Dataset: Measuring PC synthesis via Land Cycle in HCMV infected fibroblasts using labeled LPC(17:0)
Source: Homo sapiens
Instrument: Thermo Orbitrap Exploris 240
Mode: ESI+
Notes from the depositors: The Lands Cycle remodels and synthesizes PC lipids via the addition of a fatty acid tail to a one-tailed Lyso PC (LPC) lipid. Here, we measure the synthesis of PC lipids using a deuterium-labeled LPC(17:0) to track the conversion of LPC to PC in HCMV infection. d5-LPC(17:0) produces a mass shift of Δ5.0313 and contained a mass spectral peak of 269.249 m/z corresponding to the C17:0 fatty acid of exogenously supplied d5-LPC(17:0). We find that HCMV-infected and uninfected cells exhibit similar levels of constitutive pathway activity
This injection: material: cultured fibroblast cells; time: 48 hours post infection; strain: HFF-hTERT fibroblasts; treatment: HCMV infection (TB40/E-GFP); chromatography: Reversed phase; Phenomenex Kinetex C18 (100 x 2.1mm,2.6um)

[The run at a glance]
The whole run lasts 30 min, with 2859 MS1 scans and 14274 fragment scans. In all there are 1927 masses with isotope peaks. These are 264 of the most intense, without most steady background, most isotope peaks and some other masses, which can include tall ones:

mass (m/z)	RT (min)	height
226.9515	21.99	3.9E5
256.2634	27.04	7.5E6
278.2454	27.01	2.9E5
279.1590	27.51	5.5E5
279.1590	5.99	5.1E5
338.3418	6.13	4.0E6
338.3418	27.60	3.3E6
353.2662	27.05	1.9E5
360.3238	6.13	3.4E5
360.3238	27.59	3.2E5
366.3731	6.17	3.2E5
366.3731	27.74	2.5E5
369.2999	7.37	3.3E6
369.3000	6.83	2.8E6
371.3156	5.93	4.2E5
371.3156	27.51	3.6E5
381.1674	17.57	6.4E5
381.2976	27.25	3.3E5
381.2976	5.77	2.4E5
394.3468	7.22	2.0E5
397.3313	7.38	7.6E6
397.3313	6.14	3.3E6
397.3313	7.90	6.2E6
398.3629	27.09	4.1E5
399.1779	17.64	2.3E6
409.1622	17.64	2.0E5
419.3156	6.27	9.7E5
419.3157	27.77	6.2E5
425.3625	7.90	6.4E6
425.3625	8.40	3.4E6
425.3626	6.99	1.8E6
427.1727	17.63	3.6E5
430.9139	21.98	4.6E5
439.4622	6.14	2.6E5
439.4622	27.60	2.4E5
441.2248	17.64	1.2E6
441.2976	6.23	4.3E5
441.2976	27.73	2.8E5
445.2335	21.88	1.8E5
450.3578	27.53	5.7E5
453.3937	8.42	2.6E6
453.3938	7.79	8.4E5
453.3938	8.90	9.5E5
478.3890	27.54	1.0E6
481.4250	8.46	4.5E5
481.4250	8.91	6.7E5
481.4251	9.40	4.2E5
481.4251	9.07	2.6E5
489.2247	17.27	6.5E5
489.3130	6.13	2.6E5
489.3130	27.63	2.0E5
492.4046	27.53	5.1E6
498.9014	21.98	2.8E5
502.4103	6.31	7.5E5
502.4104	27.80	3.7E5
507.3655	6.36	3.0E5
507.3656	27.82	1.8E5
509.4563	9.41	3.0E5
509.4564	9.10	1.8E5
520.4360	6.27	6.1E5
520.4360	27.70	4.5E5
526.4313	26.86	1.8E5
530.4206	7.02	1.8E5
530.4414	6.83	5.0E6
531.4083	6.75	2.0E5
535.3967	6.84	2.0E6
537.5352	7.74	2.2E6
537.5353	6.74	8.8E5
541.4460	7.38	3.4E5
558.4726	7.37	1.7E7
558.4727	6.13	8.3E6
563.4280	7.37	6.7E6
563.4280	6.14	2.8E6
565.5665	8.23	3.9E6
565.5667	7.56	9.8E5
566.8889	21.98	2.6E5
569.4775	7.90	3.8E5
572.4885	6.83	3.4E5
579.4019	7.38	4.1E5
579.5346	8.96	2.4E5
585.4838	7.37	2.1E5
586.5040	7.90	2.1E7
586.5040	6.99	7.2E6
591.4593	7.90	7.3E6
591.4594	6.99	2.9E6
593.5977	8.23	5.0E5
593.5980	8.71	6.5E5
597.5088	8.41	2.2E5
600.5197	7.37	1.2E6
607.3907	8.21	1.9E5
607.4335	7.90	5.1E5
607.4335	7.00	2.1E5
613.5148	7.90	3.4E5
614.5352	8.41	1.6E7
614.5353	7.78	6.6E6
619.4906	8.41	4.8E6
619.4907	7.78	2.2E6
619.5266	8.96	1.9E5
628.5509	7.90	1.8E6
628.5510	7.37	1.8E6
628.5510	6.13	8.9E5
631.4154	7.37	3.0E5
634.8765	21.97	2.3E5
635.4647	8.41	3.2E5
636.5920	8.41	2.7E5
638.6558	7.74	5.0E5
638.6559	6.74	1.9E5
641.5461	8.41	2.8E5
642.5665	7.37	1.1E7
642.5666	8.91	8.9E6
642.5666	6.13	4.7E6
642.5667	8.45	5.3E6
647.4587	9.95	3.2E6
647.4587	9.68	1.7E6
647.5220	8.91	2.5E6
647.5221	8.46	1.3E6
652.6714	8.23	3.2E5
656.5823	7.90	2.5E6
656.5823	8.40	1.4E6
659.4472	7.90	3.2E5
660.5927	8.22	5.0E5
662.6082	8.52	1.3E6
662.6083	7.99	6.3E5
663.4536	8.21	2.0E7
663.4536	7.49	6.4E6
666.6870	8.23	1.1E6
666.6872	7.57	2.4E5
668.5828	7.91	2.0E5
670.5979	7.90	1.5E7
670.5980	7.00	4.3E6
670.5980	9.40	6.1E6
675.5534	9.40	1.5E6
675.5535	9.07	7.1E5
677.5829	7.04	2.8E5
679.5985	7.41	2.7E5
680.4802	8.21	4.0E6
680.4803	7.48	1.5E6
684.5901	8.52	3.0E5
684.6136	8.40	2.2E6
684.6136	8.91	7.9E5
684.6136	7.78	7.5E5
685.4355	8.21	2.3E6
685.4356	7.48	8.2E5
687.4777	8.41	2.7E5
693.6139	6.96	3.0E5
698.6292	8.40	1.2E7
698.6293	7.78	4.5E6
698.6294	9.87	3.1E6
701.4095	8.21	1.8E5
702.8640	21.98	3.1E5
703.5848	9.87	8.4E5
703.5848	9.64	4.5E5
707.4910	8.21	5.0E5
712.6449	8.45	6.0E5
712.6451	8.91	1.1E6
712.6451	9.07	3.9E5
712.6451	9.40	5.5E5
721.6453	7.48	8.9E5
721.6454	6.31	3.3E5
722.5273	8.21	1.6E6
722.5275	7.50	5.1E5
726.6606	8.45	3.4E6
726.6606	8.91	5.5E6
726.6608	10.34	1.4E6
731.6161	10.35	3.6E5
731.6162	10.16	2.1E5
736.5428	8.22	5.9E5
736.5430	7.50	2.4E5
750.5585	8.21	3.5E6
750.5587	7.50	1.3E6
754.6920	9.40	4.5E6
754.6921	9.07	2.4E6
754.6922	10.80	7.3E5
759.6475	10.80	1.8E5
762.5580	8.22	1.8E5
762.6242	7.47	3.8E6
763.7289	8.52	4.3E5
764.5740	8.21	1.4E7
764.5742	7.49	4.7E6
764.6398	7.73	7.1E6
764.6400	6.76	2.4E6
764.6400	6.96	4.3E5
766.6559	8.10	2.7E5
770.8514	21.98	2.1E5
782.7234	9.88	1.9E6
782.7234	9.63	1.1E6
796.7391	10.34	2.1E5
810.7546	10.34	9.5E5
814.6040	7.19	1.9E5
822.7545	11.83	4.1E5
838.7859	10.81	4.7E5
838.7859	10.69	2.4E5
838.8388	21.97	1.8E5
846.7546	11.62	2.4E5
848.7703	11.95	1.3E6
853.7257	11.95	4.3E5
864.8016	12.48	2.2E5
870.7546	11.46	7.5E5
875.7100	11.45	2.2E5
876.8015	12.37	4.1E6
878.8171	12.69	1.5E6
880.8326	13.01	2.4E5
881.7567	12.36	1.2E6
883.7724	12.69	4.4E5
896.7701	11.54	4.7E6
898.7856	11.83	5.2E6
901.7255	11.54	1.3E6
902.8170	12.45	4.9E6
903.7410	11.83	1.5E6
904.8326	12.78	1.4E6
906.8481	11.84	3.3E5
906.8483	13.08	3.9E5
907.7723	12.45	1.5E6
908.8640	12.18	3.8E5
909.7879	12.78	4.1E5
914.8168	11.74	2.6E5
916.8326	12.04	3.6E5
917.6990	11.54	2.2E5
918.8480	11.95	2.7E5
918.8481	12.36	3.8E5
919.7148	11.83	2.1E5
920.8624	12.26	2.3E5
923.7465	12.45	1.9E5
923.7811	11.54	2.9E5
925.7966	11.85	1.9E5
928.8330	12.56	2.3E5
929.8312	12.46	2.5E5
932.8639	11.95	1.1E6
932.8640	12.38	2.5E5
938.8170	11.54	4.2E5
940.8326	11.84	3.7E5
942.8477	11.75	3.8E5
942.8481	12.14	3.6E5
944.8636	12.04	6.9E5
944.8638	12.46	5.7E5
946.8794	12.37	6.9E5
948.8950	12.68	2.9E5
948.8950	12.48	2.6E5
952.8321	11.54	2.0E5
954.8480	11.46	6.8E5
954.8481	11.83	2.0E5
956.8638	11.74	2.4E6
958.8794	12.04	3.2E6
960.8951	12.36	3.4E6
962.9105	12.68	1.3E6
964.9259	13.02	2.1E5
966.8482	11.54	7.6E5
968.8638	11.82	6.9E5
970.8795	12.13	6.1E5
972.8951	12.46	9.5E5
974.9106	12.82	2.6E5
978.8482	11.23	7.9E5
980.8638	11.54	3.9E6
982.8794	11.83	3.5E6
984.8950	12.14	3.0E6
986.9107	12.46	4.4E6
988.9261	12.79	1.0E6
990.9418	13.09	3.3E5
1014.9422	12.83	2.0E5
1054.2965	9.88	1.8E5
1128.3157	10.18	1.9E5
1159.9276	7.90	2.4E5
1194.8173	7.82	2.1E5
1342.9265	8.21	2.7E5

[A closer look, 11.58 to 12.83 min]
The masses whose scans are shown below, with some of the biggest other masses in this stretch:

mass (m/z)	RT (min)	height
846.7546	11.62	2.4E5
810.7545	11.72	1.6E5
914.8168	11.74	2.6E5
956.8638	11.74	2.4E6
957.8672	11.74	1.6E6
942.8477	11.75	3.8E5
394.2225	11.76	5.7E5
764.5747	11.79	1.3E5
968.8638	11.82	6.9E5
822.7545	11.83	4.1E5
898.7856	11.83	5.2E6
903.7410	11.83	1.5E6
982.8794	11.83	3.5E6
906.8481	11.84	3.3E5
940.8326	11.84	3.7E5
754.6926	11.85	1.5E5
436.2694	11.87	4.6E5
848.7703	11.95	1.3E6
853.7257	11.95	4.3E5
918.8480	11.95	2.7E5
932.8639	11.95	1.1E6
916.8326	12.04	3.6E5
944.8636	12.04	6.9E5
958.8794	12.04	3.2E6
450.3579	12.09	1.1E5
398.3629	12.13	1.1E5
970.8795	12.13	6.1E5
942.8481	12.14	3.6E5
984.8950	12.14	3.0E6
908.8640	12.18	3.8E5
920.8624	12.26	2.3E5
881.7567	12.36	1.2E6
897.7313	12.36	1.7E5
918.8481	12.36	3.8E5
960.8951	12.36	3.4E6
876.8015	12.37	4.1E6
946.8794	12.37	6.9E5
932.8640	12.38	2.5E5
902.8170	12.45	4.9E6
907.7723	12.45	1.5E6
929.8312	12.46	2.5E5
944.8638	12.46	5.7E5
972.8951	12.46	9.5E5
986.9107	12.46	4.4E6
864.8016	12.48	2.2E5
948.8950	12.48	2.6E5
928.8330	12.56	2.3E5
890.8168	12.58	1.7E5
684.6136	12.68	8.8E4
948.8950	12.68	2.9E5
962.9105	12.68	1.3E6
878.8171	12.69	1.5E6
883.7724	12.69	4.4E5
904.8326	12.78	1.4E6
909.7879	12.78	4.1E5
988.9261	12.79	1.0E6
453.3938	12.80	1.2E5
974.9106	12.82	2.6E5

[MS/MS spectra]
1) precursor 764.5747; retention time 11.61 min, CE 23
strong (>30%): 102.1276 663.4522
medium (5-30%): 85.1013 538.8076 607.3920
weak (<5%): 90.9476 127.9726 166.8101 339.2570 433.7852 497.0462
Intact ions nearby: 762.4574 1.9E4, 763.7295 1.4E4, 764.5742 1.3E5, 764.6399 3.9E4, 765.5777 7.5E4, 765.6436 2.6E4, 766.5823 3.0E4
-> No formula scored well. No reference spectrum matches.

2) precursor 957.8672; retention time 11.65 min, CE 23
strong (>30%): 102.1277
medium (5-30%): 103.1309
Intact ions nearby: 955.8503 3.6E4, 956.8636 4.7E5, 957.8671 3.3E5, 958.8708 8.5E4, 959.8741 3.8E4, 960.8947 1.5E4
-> Composition C61H114NO6+; not identified further. What was isolated is the M+1 isotope of that ion.

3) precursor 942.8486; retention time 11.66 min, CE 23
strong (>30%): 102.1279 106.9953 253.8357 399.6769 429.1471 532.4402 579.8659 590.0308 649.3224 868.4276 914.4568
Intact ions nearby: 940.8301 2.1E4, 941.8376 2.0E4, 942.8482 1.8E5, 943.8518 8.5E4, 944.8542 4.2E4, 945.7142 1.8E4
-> Tentative composition C60H112NO6+. Much of the strong signal is not assigned to this ion.

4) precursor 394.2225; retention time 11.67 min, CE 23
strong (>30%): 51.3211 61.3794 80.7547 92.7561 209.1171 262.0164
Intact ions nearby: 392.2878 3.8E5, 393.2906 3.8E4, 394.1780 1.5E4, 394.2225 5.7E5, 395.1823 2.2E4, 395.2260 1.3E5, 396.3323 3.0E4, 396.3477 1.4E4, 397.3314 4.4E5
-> Tentative composition C21H32NO6+. Another ion of the same compound would help confirm this.

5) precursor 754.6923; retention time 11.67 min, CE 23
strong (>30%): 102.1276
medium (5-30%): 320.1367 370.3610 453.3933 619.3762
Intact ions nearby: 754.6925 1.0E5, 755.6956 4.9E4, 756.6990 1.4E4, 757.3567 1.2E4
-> Composition C46H92NO6+; not identified further.
Fragment ions: 453.3933 = C28H53O4+

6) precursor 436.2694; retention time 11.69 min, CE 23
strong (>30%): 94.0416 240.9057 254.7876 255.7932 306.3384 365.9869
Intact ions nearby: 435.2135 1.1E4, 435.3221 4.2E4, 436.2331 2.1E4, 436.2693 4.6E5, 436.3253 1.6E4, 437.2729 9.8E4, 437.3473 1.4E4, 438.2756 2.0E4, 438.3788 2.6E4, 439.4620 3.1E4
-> Tentative composition C24H38NO6+. Much of the strong signal is not assigned to this ion.

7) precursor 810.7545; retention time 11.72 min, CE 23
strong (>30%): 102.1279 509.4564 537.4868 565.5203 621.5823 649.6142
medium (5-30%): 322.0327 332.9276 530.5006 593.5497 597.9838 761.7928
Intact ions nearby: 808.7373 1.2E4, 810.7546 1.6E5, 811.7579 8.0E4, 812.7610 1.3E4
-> Composition C50H100NO6+; not identified further. Likely class: Glycerolipids.
Fragment ions: 509.4564 = C32H61O4+; 537.4868 = C34H65O4+; 565.5203 = C36H69O4+; 593.5497 = C38H73O4+; 621.5823 = C40H77O4+; 649.6142 = C42H81O4+

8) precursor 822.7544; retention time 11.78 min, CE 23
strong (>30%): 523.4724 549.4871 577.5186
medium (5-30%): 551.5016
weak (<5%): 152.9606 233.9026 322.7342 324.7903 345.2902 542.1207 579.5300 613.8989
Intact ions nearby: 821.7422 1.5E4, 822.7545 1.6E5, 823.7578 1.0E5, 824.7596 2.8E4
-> [M+NH4]+ of TG 48:1, C51H96O6 (rule-based lipid annotation). Sum composition; the individual chains are not resolved.
Fragment ions: 523.4724 = C33H63O4+; 549.4871 = C35H65O4+; 551.5016 = C35H67O4+; 577.5186 = C37H69O4+

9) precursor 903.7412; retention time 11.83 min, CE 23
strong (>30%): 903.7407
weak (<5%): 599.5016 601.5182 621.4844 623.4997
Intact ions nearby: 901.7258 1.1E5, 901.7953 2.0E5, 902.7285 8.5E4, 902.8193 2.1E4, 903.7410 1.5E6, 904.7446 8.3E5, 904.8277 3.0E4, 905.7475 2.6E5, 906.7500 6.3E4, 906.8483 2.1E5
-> C57H100NaO6+; most likely C57H100O6 as [M+Na]+. No structure assigned.
Fragment ions: 621.4844 = C39H66NaO4+; 623.4997 = C39H68NaO4+; 903.7407 = C57H100NaO6+ precursor

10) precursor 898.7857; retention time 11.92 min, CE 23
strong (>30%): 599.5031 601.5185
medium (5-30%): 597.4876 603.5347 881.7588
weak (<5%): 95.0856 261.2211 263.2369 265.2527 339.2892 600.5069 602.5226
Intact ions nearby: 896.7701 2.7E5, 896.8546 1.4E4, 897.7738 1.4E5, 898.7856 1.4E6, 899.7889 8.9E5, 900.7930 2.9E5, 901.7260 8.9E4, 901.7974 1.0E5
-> Elutes with scan 9, and together they fit one molecule, C57H100O6, as [M+Na]+ there and [M+NH4]+ here. [M+NH4]+ of TG 54:5, C57H100O6 (rule-based lipid annotation).
Fragment ions: 263.2369 = C18H31O+; 597.4876 = C39H65O4+; 599.5031 = C39H67O4+; 601.5185 = C39H69O4+; 603.5347 = C39H71O4+; 881.7588 = C57H101O6+

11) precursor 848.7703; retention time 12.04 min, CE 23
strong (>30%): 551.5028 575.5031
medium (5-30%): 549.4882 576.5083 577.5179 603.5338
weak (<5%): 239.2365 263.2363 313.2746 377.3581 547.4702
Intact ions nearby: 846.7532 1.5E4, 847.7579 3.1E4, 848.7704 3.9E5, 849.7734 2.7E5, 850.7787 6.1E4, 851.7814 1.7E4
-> Level 3: TG 50:2 | C53H98O6 | [M+NH4]+. Only the total of carbons and double bonds is known.
Fragment ions: 549.4882 = C35H65O4+; 551.5028 = C35H67O4+; 575.5031 = C37H67O4+; 577.5179 = C37H69O4+; 603.5338 = C39H71O4+

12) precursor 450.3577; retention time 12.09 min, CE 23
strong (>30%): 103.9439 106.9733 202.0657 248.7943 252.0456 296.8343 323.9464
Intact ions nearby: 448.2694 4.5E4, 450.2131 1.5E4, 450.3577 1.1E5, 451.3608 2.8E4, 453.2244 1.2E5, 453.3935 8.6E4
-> Tentative composition C27H48NO4+. Much of the strong signal is not assigned to this ion.

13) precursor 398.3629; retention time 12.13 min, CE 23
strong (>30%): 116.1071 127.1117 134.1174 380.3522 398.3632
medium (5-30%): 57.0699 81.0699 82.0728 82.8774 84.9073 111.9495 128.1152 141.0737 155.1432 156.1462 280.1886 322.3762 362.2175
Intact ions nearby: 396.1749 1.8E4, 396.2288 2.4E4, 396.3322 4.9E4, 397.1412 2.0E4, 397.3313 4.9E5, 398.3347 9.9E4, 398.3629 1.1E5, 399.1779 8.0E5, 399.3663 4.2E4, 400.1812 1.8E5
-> Tentatively the lipid FA 18:1 amide of diisopropanolamine (C24H47NO3, [M+H]+).
Fragment ions: 57.0699 = C4H9+; 81.0699 = C6H9+; 116.1071 = C6H14NO+; 127.1117 = C8H15O+; 134.1174 = C6H16NO2+; 155.1432 = C10H19O+; 380.3522 = C24H46NO2+; 398.3632 = C24H48NO3+ precursor

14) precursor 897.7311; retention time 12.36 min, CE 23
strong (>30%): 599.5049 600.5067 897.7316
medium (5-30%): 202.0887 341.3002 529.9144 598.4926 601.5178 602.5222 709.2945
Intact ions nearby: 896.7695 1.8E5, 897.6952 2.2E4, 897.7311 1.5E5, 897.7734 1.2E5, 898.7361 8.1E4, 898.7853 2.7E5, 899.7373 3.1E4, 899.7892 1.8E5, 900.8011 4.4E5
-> Composition C55H102KO6+; not identified further. Another ion of the same compound would help confirm this.

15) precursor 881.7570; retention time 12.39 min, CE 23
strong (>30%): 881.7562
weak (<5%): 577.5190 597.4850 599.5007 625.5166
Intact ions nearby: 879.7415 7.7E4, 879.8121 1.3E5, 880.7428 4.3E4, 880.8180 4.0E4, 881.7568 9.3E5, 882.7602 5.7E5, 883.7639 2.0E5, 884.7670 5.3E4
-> Comes out with scan 14, and together they fit one molecule, C55H102O6, as [M+K]+ there and [M+Na]+ here. So this ion is probably C55H102NaO6+.
Fragment ions: 577.5190 = C37H69O4+; 597.4850 = C37H66NaO4+; 599.5007 = C37H68NaO4+; 625.5166 = C39H70NaO4+; 881.7562 = C55H102NaO6+ precursor

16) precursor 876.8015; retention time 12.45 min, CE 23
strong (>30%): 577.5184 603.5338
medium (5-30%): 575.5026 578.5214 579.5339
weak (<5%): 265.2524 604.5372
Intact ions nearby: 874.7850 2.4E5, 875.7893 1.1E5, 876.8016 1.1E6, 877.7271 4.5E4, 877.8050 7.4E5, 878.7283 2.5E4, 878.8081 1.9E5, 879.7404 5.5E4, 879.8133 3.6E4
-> Appears at about the same time as scan 15, and together they fit one molecule, C55H102O6, as [M+Na]+ there and [M+NH4]+ here. triacylglycerol; TG 52:2; C55H102O6; [M+NH4]+.
Fragment ions: 575.5026 = C37H67O4+; 577.5184 = C37H69O4+; 579.5339 = C37H71O4+; 603.5338 = C39H71O4+

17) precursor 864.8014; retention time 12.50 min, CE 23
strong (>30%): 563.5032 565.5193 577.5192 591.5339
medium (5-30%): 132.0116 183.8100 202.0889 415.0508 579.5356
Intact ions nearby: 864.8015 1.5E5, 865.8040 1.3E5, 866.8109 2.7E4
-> Lipid: TG 51:1 (C54H102O6, [M+NH4]+). Sum composition; the individual chains are not resolved.
Fragment ions: 563.5032 = C36H67O4+; 565.5193 = C36H69O4+; 577.5192 = C37H69O4+; 579.5356 = C37H71O4+; 591.5339 = C38H71O4+

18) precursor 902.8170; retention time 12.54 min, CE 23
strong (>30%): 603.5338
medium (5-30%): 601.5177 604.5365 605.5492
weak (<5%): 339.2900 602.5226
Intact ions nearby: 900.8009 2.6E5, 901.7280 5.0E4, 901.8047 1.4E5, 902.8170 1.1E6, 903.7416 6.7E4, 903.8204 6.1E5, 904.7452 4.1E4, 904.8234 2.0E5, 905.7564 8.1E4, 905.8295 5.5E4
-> Lipid: TG 54:3 (C57H104O6, [M+NH4]+). Sum composition; the individual chains are not resolved.
Fragment ions: 601.5177 = C39H69O4+; 603.5338 = C39H71O4+; 605.5492 = C39H73O4+

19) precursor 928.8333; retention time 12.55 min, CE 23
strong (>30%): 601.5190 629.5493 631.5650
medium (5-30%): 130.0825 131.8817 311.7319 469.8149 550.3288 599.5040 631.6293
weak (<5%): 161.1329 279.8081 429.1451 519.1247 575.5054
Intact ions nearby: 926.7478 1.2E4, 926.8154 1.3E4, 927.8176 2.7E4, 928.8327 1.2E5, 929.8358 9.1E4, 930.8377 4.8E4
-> Level 3: TG 56:4 | C59H106O6 | [M+NH4]+. Only the total of carbons and double bonds is known.
Fragment ions: 161.1329 = C12H17+; 599.5040 = C39H67O4+; 601.5190 = C39H69O4+; 629.5493 = C41H73O4+; 631.5650 = C41H75O4+

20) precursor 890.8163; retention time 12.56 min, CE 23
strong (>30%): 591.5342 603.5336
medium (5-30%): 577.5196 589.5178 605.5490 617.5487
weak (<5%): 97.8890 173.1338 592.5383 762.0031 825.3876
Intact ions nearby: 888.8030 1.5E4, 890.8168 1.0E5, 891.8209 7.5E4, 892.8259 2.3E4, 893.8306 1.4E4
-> Lipid: TG 53:2 (C56H104O6, [M+NH4]+).
Fragment ions: 577.5196 = C37H69O4+; 589.5178 = C38H69O4+; 591.5342 = C38H71O4+; 603.5336 = C39H71O4+; 605.5490 = C39H73O4+; 617.5487 = C40H73O4+

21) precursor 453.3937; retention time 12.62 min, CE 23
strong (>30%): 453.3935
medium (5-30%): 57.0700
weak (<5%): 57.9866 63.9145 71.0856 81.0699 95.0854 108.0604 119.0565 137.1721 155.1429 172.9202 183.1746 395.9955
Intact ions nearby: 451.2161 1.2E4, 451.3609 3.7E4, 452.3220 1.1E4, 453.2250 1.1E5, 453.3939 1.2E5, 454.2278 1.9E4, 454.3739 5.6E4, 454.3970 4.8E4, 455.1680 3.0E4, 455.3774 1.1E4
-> Tentative composition C28H53O4+.
Fragment ions: 57.0700 = C4H9+; 71.0856 = C5H11+; 81.0699 = C6H9+; 95.0854 = C7H11+; 155.1429 = C10H19O+; 183.1746 = C12H23O+; 453.3935 = C28H53O4+ precursor

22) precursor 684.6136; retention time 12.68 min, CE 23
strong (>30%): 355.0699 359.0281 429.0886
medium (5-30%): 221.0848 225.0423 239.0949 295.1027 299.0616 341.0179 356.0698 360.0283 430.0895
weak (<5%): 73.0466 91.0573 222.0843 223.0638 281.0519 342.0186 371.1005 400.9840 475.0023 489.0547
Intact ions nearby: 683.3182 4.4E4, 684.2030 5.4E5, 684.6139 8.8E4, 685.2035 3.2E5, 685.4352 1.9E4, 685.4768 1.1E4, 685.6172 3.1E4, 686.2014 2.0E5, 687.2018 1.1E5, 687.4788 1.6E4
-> Reads as siloxane background ion. The spectrum may be mixed.

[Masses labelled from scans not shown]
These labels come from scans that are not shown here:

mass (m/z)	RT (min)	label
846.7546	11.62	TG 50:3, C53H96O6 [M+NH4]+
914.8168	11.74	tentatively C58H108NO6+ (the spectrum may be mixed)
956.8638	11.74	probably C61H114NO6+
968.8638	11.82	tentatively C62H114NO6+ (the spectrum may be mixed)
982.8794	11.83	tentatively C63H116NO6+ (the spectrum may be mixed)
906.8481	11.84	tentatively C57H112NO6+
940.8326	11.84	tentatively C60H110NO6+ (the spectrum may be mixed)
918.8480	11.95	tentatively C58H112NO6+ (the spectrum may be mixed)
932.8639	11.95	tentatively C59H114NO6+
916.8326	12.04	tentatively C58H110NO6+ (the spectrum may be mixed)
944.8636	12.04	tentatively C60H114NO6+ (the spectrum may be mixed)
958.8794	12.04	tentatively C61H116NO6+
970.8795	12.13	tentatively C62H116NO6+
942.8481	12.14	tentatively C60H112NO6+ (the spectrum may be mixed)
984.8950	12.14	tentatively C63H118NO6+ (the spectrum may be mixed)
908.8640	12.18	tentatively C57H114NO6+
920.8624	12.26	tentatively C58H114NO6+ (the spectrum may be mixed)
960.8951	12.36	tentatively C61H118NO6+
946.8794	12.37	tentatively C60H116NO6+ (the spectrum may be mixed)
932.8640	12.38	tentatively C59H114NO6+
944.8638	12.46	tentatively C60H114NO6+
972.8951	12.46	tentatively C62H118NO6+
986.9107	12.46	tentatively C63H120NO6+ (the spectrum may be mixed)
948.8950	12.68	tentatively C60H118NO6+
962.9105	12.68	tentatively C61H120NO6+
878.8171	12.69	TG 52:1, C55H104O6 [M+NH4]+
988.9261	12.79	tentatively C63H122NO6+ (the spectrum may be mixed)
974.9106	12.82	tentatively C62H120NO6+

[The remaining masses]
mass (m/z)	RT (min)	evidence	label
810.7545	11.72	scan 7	C50H100NO6+
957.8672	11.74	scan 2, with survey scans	probably an isotope peak of 956.8638
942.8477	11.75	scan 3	tentatively C60H112NO6+ (the spectrum may be mixed)
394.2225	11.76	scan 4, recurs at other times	tentatively C21H32NO6+ (perhaps background, or a peak's tail)
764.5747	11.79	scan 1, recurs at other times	unassigned (perhaps background, or a peak's tail)
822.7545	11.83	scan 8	TG 48:1, C51H96O6 [M+NH4]+
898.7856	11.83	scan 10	TG 54:5, C57H100O6 [M+NH4]+
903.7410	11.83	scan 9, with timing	probably [M+Na]+ of the molecule that gives 898.7856 (TG 54:5)
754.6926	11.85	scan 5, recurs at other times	C46H92NO6+ (perhaps background, or a peak's tail)
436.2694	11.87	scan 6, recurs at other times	tentatively C24H38NO6+ (the spectrum may be mixed) (perhaps background, or a peak's tail)
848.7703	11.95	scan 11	TG 50:2, C53H98O6 [M+NH4]+
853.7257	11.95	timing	probably [M+Na]+ of the molecule that gives 848.7703 (TG 50:2)
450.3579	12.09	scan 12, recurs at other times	tentatively C27H48NO4+ (the spectrum may be mixed) (perhaps background, or a peak's tail)
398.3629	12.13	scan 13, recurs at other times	tentatively FA 18:1 amide of diisopropanolamine, C24H47NO3 [M+H]+, usually a lab contaminant (perhaps background, or a peak's tail)
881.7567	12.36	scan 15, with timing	probably [M+Na]+ of the molecule that gives 876.8015 (TG 52:2)
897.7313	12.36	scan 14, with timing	probably [M+K]+ of the molecule that gives 876.8015 (TG 52:2)
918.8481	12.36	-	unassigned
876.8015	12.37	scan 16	TG 52:2, C55H102O6 [M+NH4]+
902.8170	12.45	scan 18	TG 54:3, C57H104O6 [M+NH4]+
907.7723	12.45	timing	probably [M+Na]+ of the molecule that gives 902.8170 (TG 54:3)
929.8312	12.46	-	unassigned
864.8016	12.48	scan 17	TG 51:1, C54H102O6 [M+NH4]+
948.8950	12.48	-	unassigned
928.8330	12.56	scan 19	TG 56:4, C59H106O6 [M+NH4]+
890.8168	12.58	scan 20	TG 53:2, C56H104O6 [M+NH4]+
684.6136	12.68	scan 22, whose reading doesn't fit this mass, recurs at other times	unassigned (perhaps background, or a peak's tail)
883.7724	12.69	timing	probably [M+Na]+ of the molecule that gives 878.8171 (TG 52:1)
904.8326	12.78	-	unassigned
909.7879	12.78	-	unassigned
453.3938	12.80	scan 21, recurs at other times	tentatively C28H53O4+ (perhaps background, or a peak's tail)

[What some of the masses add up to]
- At 11.83 min, 2 masses probably come from one molecule, TG 54:5 (C57H100O6): 898.7856 [M+NH4]+ and 903.7410 [M+Na]+.
- At 11.95 min, 2 masses probably come from one molecule, TG 50:2 (C53H98O6): 848.7703 [M+NH4]+ and 853.7257 [M+Na]+.
- At 12.37 min, 3 masses probably come from one molecule, TG 52:2 (C55H102O6): 876.8015 [M+NH4]+, 881.7567 [M+Na]+ and 897.7313 [M+K]+.
- At 12.45 min, 2 masses probably come from one molecule, TG 54:3 (C57H104O6): 902.8170 [M+NH4]+ and 907.7723 [M+Na]+.
- At 12.69 min, 2 masses probably come from one molecule, TG 52:1 (C55H104O6): 878.8171 [M+NH4]+ and 883.7724 [M+Na]+.